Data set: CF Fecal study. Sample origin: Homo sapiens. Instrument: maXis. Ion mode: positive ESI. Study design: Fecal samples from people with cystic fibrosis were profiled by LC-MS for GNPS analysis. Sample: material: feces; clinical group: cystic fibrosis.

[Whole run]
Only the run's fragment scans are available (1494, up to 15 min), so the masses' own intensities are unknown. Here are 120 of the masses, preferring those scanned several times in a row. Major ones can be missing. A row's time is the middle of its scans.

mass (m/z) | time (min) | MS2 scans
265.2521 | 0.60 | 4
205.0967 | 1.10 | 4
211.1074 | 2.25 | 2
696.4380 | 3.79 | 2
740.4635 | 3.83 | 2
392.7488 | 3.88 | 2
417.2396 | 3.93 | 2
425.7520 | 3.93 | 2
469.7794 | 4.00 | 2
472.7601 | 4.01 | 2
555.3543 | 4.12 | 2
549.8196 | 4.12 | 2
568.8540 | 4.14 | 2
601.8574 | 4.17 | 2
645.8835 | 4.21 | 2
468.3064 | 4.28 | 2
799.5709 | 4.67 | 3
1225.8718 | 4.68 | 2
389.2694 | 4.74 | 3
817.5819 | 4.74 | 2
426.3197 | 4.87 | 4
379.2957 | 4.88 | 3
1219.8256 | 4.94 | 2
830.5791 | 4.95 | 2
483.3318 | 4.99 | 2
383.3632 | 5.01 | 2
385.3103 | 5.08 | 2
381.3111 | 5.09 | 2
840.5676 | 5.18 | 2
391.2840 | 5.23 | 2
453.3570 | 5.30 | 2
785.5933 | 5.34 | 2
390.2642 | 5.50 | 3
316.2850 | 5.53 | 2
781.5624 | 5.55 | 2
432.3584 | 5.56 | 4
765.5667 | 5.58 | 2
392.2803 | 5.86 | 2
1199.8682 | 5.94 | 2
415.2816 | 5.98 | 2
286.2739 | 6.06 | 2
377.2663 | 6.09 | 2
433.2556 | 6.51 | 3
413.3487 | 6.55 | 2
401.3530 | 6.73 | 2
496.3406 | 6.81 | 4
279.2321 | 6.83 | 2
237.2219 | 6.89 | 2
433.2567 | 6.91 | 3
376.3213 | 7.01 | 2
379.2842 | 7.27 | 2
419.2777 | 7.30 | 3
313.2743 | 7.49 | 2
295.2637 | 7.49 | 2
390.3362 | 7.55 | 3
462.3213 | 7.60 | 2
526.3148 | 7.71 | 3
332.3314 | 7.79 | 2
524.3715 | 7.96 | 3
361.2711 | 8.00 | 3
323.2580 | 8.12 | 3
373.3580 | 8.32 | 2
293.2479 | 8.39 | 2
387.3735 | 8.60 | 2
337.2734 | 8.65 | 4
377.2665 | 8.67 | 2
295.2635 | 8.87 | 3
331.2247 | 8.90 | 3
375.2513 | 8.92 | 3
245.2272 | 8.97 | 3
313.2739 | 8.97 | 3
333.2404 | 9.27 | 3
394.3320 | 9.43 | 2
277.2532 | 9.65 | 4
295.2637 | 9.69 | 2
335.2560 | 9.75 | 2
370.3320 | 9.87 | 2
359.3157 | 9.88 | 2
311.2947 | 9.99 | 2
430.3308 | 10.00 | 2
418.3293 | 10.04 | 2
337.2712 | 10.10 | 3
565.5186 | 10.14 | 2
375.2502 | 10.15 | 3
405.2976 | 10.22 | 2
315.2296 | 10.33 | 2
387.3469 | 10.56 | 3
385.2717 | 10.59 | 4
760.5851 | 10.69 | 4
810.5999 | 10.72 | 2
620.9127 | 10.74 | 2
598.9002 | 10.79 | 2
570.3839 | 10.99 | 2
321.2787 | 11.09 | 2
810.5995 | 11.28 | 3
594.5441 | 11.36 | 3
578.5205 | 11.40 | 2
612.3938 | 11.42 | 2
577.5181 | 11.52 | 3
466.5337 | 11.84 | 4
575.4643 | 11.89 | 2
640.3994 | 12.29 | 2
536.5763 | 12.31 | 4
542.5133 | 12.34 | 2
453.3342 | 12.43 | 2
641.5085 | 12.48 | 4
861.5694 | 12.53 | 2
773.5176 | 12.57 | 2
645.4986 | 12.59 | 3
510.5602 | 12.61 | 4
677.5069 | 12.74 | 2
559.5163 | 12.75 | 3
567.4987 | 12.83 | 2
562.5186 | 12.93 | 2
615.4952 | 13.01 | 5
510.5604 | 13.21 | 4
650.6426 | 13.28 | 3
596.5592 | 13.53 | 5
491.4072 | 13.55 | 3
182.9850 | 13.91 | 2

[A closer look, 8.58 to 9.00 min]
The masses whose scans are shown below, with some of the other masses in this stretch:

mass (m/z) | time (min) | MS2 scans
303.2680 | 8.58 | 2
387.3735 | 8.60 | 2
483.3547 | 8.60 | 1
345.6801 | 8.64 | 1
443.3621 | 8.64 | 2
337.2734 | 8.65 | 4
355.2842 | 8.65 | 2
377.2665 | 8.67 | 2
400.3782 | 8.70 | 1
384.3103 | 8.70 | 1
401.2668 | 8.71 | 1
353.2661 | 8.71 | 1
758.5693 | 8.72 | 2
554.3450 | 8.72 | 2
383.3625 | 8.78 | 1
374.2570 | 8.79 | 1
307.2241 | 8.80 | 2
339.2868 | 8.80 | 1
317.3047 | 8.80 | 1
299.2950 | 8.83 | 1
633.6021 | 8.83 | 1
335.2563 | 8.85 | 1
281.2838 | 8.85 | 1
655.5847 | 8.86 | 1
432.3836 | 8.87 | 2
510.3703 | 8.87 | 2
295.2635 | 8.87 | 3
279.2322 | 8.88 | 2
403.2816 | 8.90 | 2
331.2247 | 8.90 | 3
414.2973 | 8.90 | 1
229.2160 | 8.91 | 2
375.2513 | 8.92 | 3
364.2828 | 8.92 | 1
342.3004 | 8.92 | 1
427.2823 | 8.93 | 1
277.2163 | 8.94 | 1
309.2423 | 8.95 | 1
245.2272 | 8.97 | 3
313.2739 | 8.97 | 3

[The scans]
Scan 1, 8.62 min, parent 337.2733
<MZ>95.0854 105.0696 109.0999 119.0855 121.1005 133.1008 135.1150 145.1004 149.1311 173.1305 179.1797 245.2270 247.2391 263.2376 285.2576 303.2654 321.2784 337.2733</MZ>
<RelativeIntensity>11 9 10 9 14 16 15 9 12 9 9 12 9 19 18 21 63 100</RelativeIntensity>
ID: The ion is C21H37O3+.

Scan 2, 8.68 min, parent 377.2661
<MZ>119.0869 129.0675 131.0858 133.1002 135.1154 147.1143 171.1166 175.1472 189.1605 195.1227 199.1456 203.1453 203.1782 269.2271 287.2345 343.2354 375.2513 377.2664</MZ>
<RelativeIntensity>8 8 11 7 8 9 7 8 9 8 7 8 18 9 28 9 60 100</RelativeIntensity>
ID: Tentative composition C21H38NaO4+. A better scan would help confirm this.
Peaks:
131.0858 C10H11+
133.1002 C10H13+
171.1166 C13H15+
175.1472 C13H19+
269.2271 C20H29+
377.2664 C21H38NaO4+ precursor

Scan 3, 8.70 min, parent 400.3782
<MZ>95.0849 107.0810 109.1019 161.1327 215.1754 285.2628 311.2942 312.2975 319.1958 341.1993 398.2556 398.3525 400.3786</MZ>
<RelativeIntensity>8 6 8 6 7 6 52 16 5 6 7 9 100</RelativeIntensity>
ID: Tentative composition C24H50NO3+.
Peaks:
95.0849 C7H11+
109.1019 C8H13+
161.1327 C12H17+
311.2942 C20H39O2+ (C4H11NO lost)
400.3786 C24H50NO3+ precursor

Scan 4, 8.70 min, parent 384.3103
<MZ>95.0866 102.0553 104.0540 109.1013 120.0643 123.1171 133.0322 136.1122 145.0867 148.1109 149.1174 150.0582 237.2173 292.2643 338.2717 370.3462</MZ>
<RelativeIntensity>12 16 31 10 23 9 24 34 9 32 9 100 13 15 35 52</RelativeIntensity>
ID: Tentative composition C22H42NO4+.

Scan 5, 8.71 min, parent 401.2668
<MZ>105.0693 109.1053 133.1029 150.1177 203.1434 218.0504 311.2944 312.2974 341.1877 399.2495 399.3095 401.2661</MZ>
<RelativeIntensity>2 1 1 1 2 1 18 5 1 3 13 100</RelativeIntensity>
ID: Tentative composition C23H38NaO4+. A better scan would help confirm this.

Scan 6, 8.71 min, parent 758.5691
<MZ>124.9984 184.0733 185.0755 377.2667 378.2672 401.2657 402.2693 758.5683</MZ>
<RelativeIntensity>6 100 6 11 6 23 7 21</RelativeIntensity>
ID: Fragments are those of a phosphatidylcholine. Mass fits PC 34:2, C42H80NO8P, as [M+H]+.
Peaks:
184.0733 C5H15NO4P+
377.2667 C23H37O4+
758.5683 C42H81NO8P+ precursor

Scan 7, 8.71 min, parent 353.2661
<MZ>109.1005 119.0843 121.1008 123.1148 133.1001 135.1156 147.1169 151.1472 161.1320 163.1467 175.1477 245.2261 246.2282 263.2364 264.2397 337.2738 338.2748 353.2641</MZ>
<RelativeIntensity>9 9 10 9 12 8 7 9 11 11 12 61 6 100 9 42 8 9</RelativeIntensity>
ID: Tentative composition C19H38NaO4+. A better scan would help confirm this.
Peaks:
109.1005 C8H13+
119.0843 C9H11+
121.1008 C9H13+
133.1001 C10H13+
135.1156 C10H15+
147.1169 C11H15+
151.1472 C11H19+
161.1320 C12H17+
163.1467 C12H19+
175.1477 C13H19+
245.2261 C18H29+
263.2364 C18H31O+
353.2641 C19H38NaO4+ precursor

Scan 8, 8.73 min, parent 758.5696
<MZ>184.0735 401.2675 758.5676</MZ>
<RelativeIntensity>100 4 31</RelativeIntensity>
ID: [M+H]+ of PC 34:2, C42H80NO8P (rule-based lipid annotation). Only the total of carbons and double bonds is known.
Peaks:
184.0735 C5H15NO4P+
758.5676 C42H81NO8P+ precursor

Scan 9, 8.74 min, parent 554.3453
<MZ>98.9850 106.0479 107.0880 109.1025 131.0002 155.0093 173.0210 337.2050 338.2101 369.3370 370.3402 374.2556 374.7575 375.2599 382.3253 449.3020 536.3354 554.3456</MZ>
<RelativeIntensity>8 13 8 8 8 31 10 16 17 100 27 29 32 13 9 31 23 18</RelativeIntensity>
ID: A weak lead: LPS 20:0, C26H52NO9P, [M+H]+.
Peaks:
98.9850 H4O4P+
155.0093 C3H8O5P+
173.0210 C3H10O6P+
338.2101 C15H33NO5P+
369.3370 C23H45O3+ (C3H8NO6P lost)
374.2556 C19H36NO6+ (C7H17O3P lost)
449.3020 C23H46O6P+ (C3H7NO3 lost)
536.3354 C26H51NO8P+ (H2O lost)
554.3456 C26H53NO9P+ precursor

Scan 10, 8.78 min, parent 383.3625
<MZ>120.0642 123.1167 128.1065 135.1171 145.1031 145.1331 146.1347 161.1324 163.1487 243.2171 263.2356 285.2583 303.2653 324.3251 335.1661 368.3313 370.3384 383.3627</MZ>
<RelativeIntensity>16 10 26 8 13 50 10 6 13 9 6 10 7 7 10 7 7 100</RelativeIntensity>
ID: Likely formula C23H46N2O2 ([M+H]+, ion C23H47N2O2+). A better scan would help confirm this.
Peaks:
123.1167 C9H15+
128.1065 C7H14NO+
135.1171 C10H15+
145.1331 C7H17N2O+
161.1324 C12H17+
163.1487 C12H19+
324.3251 C21H42NO+ (C2H5NO lost)
383.3627 C23H47N2O2+ precursor
Possible structures for C23H46N2O2 [M+H]+ (probability):
CCCCCCCCCCCCCCCC(=O)NCCCCCNC(C)=O (in silico) 0.15
other 0.85

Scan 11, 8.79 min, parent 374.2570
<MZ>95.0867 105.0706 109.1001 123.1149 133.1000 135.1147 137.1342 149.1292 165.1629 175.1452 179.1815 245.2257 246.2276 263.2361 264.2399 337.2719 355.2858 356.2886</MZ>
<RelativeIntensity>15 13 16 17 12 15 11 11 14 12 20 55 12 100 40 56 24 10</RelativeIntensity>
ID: Fragments with one fitting formula: 165.1629 C12H21+, 105.0706 C8H9+.

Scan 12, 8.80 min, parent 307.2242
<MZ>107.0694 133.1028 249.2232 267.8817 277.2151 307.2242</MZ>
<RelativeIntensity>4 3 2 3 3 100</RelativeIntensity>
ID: The ion is C17H32NaO3+. Another ion of the same compound would help confirm this.

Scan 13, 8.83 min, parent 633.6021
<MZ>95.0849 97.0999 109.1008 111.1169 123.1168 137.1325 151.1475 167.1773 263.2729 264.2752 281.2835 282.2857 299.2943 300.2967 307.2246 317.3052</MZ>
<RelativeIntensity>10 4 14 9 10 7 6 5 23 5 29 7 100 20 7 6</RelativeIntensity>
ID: Tentative composition C38H81O6+. Another ion of the same compound would help confirm this.
Peaks:
95.0849 C7H11+
97.0999 C7H13+
109.1008 C8H13+
111.1169 C8H15+
123.1168 C9H15+
137.1325 C10H17+
151.1475 C11H19+
263.2729 C19H35+
281.2835 C19H37O+
299.2943 C19H39O2+
317.3052 C19H41O3+

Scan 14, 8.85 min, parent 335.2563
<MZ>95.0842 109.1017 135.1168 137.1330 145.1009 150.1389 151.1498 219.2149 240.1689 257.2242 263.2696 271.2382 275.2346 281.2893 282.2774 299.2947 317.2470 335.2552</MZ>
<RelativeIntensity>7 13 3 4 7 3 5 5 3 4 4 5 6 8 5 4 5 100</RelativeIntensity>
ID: Neutral losses: C2H4O2 to 275.2346, CH2O2 + H2O to 271.2382. Fragments with one fitting formula: 145.1009 C11H13+, 137.1330 C10H17+, 135.1168 C10H15+, 109.1017 C8H13+.

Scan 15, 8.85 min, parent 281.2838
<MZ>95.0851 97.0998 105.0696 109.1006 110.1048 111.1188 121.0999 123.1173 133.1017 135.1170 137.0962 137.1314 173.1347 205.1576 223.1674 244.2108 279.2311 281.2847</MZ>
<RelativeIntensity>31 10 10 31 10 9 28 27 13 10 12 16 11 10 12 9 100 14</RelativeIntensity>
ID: The ion is C19H37O+. A better scan would help confirm this.

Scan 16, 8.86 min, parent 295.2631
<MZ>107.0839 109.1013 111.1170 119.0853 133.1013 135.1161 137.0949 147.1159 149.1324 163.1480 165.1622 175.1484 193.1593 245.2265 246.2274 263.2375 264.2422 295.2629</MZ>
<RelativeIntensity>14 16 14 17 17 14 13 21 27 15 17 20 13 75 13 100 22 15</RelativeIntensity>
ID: Likely formula C19H34O2 ([M+H]+, ion C19H35O2+).
Peaks:
109.1013 C8H13+ (C11H22O2 lost)
111.1170 C8H15+ (C11H20O2 lost)
119.0853 C9H11+
133.1013 C10H13+
135.1161 C10H15+ (C9H20O2 lost)
137.0949 C9H13O+ (C10H22O lost)
147.1159 C11H15+
149.1324 C11H17+ (C8H18O2 lost)
163.1480 C12H19+ (C7H16O2 lost)
193.1593 C13H21O+ (C6H14O lost)
245.2265 C18H29+
263.2375 C18H31O+ (CH4O lost)
295.2629 C19H35O2+ precursor

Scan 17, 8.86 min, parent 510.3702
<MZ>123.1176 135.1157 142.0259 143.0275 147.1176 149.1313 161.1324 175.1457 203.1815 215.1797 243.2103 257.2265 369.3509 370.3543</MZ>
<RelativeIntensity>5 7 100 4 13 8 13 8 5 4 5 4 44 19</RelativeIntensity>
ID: C29H52NO4P, [M+H]+: CC(C)CCCC(C)C1CCC2C3CC=C4CC(OP(=O)(O)OCCN)CCC4(C)C3CCC12C or an isomer (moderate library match).
Peaks:
123.1176 C9H15+
135.1157 C10H15+
142.0259 C2H9NO4P+
147.1176 C11H15+
149.1313 C11H17+
161.1324 C12H17+
215.1797 C16H23+
243.2103 C18H27+
257.2265 C19H29+
369.3509 C27H45+ (C2H8NO4P lost)

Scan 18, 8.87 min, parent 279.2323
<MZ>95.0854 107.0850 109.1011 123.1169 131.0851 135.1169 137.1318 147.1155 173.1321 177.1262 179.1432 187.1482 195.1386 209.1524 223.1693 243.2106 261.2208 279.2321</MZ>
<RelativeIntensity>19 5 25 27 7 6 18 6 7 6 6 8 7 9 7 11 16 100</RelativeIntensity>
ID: The ion is C18H31O2+.
Peaks:
95.0854 C7H11+ (C11H20O2 lost)
107.0850 C8H11+ (C10H20O2 lost)
109.1011 C8H13+ (C10H18O2 lost)
123.1169 C9H15+ (C9H16O2 lost)
131.0851 C10H11+
135.1169 C10H15+ (C8H16O2 lost)
137.1318 C10H17+ (C8H14O2 lost)
177.1262 C12H17O+ (C6H14O lost)
179.1432 C12H19O+ (C6H12O lost)
195.1386 C12H19O2+ (C6H12 lost)
209.1524 C13H21O2+ (C5H10 lost)
223.1693 C14H23O2+ (C4H8 lost)
243.2106 C18H27+ (2 H2O lost)
261.2208 C18H29O+ (H2O lost)
279.2321 C18H31O2+ precursor

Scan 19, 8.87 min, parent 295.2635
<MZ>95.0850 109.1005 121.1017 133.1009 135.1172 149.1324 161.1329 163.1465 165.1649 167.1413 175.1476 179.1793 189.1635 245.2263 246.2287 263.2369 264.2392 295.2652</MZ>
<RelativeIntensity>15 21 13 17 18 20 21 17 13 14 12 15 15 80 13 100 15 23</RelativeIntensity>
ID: The ion is C19H35O2+.
Peaks:
95.0850 C7H11+
109.1005 C8H13+ (C11H22O2 lost)
121.1017 C9H13+ (C10H22O2 lost)
133.1009 C10H13+
135.1172 C10H15+ (C9H20O2 lost)
149.1324 C11H17+ (C8H18O2 lost)
161.1329 C12H17+
179.1793 C13H23+ (C6H12O2 lost)
245.2263 C18H29+
263.2369 C18H31O+ (CH4O lost)
295.2652 C19H35O2+ precursor

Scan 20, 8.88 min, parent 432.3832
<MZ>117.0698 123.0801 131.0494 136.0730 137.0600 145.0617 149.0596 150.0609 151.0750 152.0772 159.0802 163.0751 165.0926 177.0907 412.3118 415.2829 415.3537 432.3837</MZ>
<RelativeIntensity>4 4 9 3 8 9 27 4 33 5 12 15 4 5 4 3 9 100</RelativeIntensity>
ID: Tentative composition C28H50NO2+.
Peaks:
117.0698 C9H9+
123.0801 C8H11O+
131.0494 C9H7O+
137.0600 C8H9O2+
149.0596 C9H9O2+
151.0750 C9H11O2+
159.0802 C11H11O+
163.0751 C10H11O2+
177.0907 C11H13O2+
415.3537 C28H47O2+ (NH3 lost)
432.3837 C28H50NO2+ precursor

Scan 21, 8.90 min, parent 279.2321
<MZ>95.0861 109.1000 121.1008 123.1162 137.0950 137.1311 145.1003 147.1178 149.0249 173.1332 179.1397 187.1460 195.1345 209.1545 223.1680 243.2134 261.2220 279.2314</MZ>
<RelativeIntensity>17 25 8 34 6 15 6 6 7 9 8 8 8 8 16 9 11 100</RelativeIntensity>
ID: The ion is C18H31O2+.
Peaks:
95.0861 C7H11+ (C11H20O2 lost)
109.1000 C8H13+ (C10H18O2 lost)
121.1008 C9H13+ (C9H18O2 lost)
123.1162 C9H15+ (C9H16O2 lost)
137.0950 C9H13O+ (C9H18O lost)
145.1003 C11H13+
209.1545 C13H21O2+ (C5H10 lost)
223.1680 C14H23O2+ (C4H8 lost)
261.2220 C18H29O+ (H2O lost)
279.2314 C18H31O2+ precursor

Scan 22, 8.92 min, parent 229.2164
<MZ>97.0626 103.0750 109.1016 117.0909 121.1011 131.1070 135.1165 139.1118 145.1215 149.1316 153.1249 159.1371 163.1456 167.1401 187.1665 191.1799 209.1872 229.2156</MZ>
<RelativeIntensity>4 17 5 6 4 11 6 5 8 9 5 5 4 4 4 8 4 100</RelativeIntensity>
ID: Likely formula C14H28O2 ([M+H]+, ion C14H29O2+).
Peaks:
103.0750 C5H11O2+ (C9H18 lost)
109.1016 C8H13+
117.0909 C6H13O2+ (C8H16 lost)
121.1011 C9H13+
131.1070 C7H15O2+ (C7H14 lost)
145.1215 C8H17O2+ (C6H12 lost)
149.1316 C11H17+
159.1371 C9H19O2+ (C5H10 lost)
229.2156 C14H29O2+ precursor

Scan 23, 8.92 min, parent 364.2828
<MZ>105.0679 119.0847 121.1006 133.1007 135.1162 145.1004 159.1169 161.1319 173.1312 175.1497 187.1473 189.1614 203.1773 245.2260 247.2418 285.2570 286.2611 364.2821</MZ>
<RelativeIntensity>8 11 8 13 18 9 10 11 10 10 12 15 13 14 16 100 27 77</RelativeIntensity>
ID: Tentative composition C20H39NNaO3+. Another ion of the same compound would help confirm this.
Peaks:
119.0847 C9H11+
121.1006 C9H13+
133.1007 C10H13+
135.1162 C10H15+
145.1004 C11H13+
159.1169 C12H15+
161.1319 C12H17+
173.1312 C13H17+
187.1473 C14H19+
245.2260 C18H29+
247.2418 C18H31+
364.2821 C20H39NNaO3+ precursor

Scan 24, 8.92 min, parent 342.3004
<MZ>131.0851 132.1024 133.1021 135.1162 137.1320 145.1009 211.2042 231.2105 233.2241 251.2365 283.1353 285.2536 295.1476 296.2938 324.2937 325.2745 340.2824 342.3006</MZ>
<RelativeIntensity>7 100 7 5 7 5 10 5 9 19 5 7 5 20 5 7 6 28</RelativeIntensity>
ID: Likely formula C20H39NO3 ([M+H]+, ion C20H40NO3+).
Peaks:
131.0851 C10H11+
132.1024 C6H14NO2+
135.1162 C10H15+
137.1320 C10H17+
145.1009 C11H13+
211.2042 C14H27O+ (C6H13NO2 lost)
231.2105 C17H27+
251.2365 C17H31O+ (C3H9NO2 lost)
296.2938 C19H38NO+ (CH2O2 lost)
325.2745 C20H37O3+ (NH3 lost)
342.3006 C20H40NO3+ precursor
Possible structures for C20H39NO3 [M+H]+ (probability):
Leu-C14:0, CCCCCCCCCCCCCC(=O)NC(CC(C)C)C(=O)O 0.09
3-methyl-2-(tetradecanoylamino)pentanoic acid, CCCCCCCCCCCCCC(=O)NC(C(=O)O)C(C)CC 0.04
other 0.87

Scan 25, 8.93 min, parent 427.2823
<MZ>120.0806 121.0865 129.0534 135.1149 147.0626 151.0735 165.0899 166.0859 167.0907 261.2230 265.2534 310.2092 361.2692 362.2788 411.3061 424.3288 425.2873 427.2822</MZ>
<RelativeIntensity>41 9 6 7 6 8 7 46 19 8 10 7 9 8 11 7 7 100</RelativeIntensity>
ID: Fragments with one fitting formula: 120.0806 C8H10N+. Commonly read as 120.0806 (phenylalanine immonium), though other structures fit.

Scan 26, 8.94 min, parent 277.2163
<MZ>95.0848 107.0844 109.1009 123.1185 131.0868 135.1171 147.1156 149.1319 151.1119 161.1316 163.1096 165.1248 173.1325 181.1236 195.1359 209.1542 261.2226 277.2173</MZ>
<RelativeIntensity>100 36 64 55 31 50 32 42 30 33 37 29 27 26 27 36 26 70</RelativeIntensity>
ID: The ion is C18H29O2+.
Peaks:
95.0848 C7H11+ (C11H18O2 lost)
107.0844 C8H11+ (C10H18O2 lost)
109.1009 C8H13+ (C10H16O2 lost)
135.1171 C10H15+ (C8H14O2 lost)
147.1156 C11H15+ (C7H14O2 lost)
149.1319 C11H17+ (C7H12O2 lost)
151.1119 C10H15O+ (C8H14O lost)
161.1316 C12H17+ (C6H12O2 lost)
173.1325 C13H17+ (C5H12O2 lost)
209.1542 C13H21O2+ (C5H8 lost)
277.2173 C18H29O2+ precursor

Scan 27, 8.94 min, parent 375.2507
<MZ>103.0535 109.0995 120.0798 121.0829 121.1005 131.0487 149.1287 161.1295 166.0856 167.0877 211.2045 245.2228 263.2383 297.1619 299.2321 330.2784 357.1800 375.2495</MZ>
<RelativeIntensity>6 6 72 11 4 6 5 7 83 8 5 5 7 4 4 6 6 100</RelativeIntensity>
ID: Fragments with one fitting formula: 121.1005 C9H13+, 103.0535 C8H7+.

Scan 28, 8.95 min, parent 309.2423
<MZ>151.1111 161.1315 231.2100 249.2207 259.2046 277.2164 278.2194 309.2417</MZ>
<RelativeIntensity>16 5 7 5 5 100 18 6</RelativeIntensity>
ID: A weak lead: FA 18:3;O methyl ester, C19H32O3, [M+H]+.
Peaks:
151.1111 C10H15O+ (C9H18O2 lost)
161.1315 C12H17+ (C7H16O3 lost)
231.2100 C17H27+ (C2H6O3 lost)
249.2207 C17H29O+ (C2H4O2 lost)
259.2046 C18H27O+
277.2164 C18H29O2+ (CH4O lost)
309.2417 C19H33O3+ precursor

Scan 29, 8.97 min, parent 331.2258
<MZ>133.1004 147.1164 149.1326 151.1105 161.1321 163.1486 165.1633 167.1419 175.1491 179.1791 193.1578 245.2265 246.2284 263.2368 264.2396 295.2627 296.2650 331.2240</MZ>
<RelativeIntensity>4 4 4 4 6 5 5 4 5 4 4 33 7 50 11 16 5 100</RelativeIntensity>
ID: Comes out with scan 28, and the two masses fit one molecule, C19H32O3, as [M+H]+ there and [M+Na]+ here. That would make the ion C19H32NaO3+.
Peaks:
133.1004 C10H13+ (C9H19NaO3 lost)
147.1164 C11H15+ (C8H17NaO3 lost)
149.1326 C11H17+ (C8H15NaO3 lost)
151.1105 C10H15O+ (C9H17NaO2 lost)
161.1321 C12H17+ (C7H15NaO3 lost)
163.1486 C12H19+ (C7H13NaO3 lost)
165.1633 C12H21+ (C7H11NaO3 lost)
167.1419 C11H19O+ (C8H13NaO2 lost)
175.1491 C13H19+ (C6H13NaO3 lost)
179.1791 C13H23+ (C6H9NaO3 lost)
193.1578 C13H21O+ (C6H11NaO2 lost)
245.2265 C18H29+ (CH3NaO3 lost)
263.2368 C18H31O+ (CHNaO2 lost)
331.2240 C19H32NaO3+ precursor

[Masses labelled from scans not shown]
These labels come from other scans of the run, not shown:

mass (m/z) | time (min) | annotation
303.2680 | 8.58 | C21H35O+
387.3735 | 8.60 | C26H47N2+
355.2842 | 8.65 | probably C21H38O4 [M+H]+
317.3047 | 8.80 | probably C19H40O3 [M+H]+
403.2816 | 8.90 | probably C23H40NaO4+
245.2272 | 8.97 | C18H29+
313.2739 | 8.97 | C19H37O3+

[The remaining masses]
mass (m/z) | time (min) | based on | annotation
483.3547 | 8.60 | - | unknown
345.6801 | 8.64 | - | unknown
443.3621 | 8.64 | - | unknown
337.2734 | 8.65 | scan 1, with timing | probably [M+H-H2O]+ of the molecule that gives 355.2842 (C21H38O4)
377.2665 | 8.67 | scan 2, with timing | probably [M+Na]+ of the molecule that gives 355.2842 (C21H38O4)
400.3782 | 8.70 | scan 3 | tentatively C24H50NO3+
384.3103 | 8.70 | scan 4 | tentatively C22H42NO4+
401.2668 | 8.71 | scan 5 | tentatively C23H38NaO4+
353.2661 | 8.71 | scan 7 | tentatively C19H38NaO4+
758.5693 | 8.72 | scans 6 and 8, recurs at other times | PC 34:2, C42H80NO8P [M+H]+ (perhaps background, or a peak's tail)
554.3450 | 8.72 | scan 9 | tentatively LPS 20:0, C26H52NO9P [M+H]+
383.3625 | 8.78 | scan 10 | probably C23H46N2O2 [M+H]+
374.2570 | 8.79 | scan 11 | unknown
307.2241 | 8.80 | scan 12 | probably C17H32NaO3+
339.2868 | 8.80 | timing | probably [M+Na]+ of the molecule that gives 317.3047 (C19H40O3)
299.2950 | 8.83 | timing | probably [M+H-H2O]+ of the molecule that gives 317.3047 (C19H40O3)
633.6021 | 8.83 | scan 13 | tentatively C38H81O6+
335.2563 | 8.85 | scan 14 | unknown
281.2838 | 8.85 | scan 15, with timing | probably [M+H-2H2O]+ of the molecule that gives 317.3047 (C19H40O3)
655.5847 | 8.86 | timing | probably [2M+Na]+ of the molecule that gives 317.3047 (C19H40O3)
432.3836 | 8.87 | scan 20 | tentatively C28H50NO2+
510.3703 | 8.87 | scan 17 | tentatively CC(C)CCCC(C)C1CCC2C3CC=C4CC(OP(=O)(O)OCCN)CCC4(C)C3CCC12C or an isomer, C29H52NO4P [M+H]+
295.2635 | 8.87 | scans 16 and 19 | probably C19H34O2 [M+H]+
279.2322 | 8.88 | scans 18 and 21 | C18H31O2+
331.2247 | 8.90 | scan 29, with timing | probably [M+Na]+ of the molecule that gives 309.2423 (tentatively FA 18:3;O methyl ester)
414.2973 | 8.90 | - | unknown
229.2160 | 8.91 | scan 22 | probably C14H28O2 [M+H]+
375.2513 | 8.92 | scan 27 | unknown
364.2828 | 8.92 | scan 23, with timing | probably [M+Na]+ of the molecule that gives 342.3004 (C20H39NO3)
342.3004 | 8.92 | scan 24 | probably C20H39NO3 [M+H]+
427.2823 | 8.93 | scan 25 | unknown
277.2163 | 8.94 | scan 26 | C18H29O2+
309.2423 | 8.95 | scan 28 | tentatively FA 18:3;O methyl ester, C19H32O3 [M+H]+

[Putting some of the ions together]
- At 8.65 min, 3 masses probably come from one molecule, C21H38O4: 355.2842 [M+H]+, 377.2665 [M+Na]+ and 337.2734 [M+H-H2O]+.
- At 8.80 min, 5 masses probably come from one molecule, C19H40O3: 317.3047 [M+H]+, 339.2868 [M+Na]+, 299.2950 [M+H-H2O]+, 281.2838 [M+H-2H2O]+ and 655.5847 [2M+Na]+.
- At 8.92 min, 2 masses probably come from one molecule, C20H39NO3: 342.3004 [M+H]+ and 364.2828 [M+Na]+.
- At 8.95 min, 2 masses probably come from one molecule, tentatively FA 18:3;O methyl ester (C19H32O3): 309.2423 [M+H]+ and 331.2247 [M+Na]+.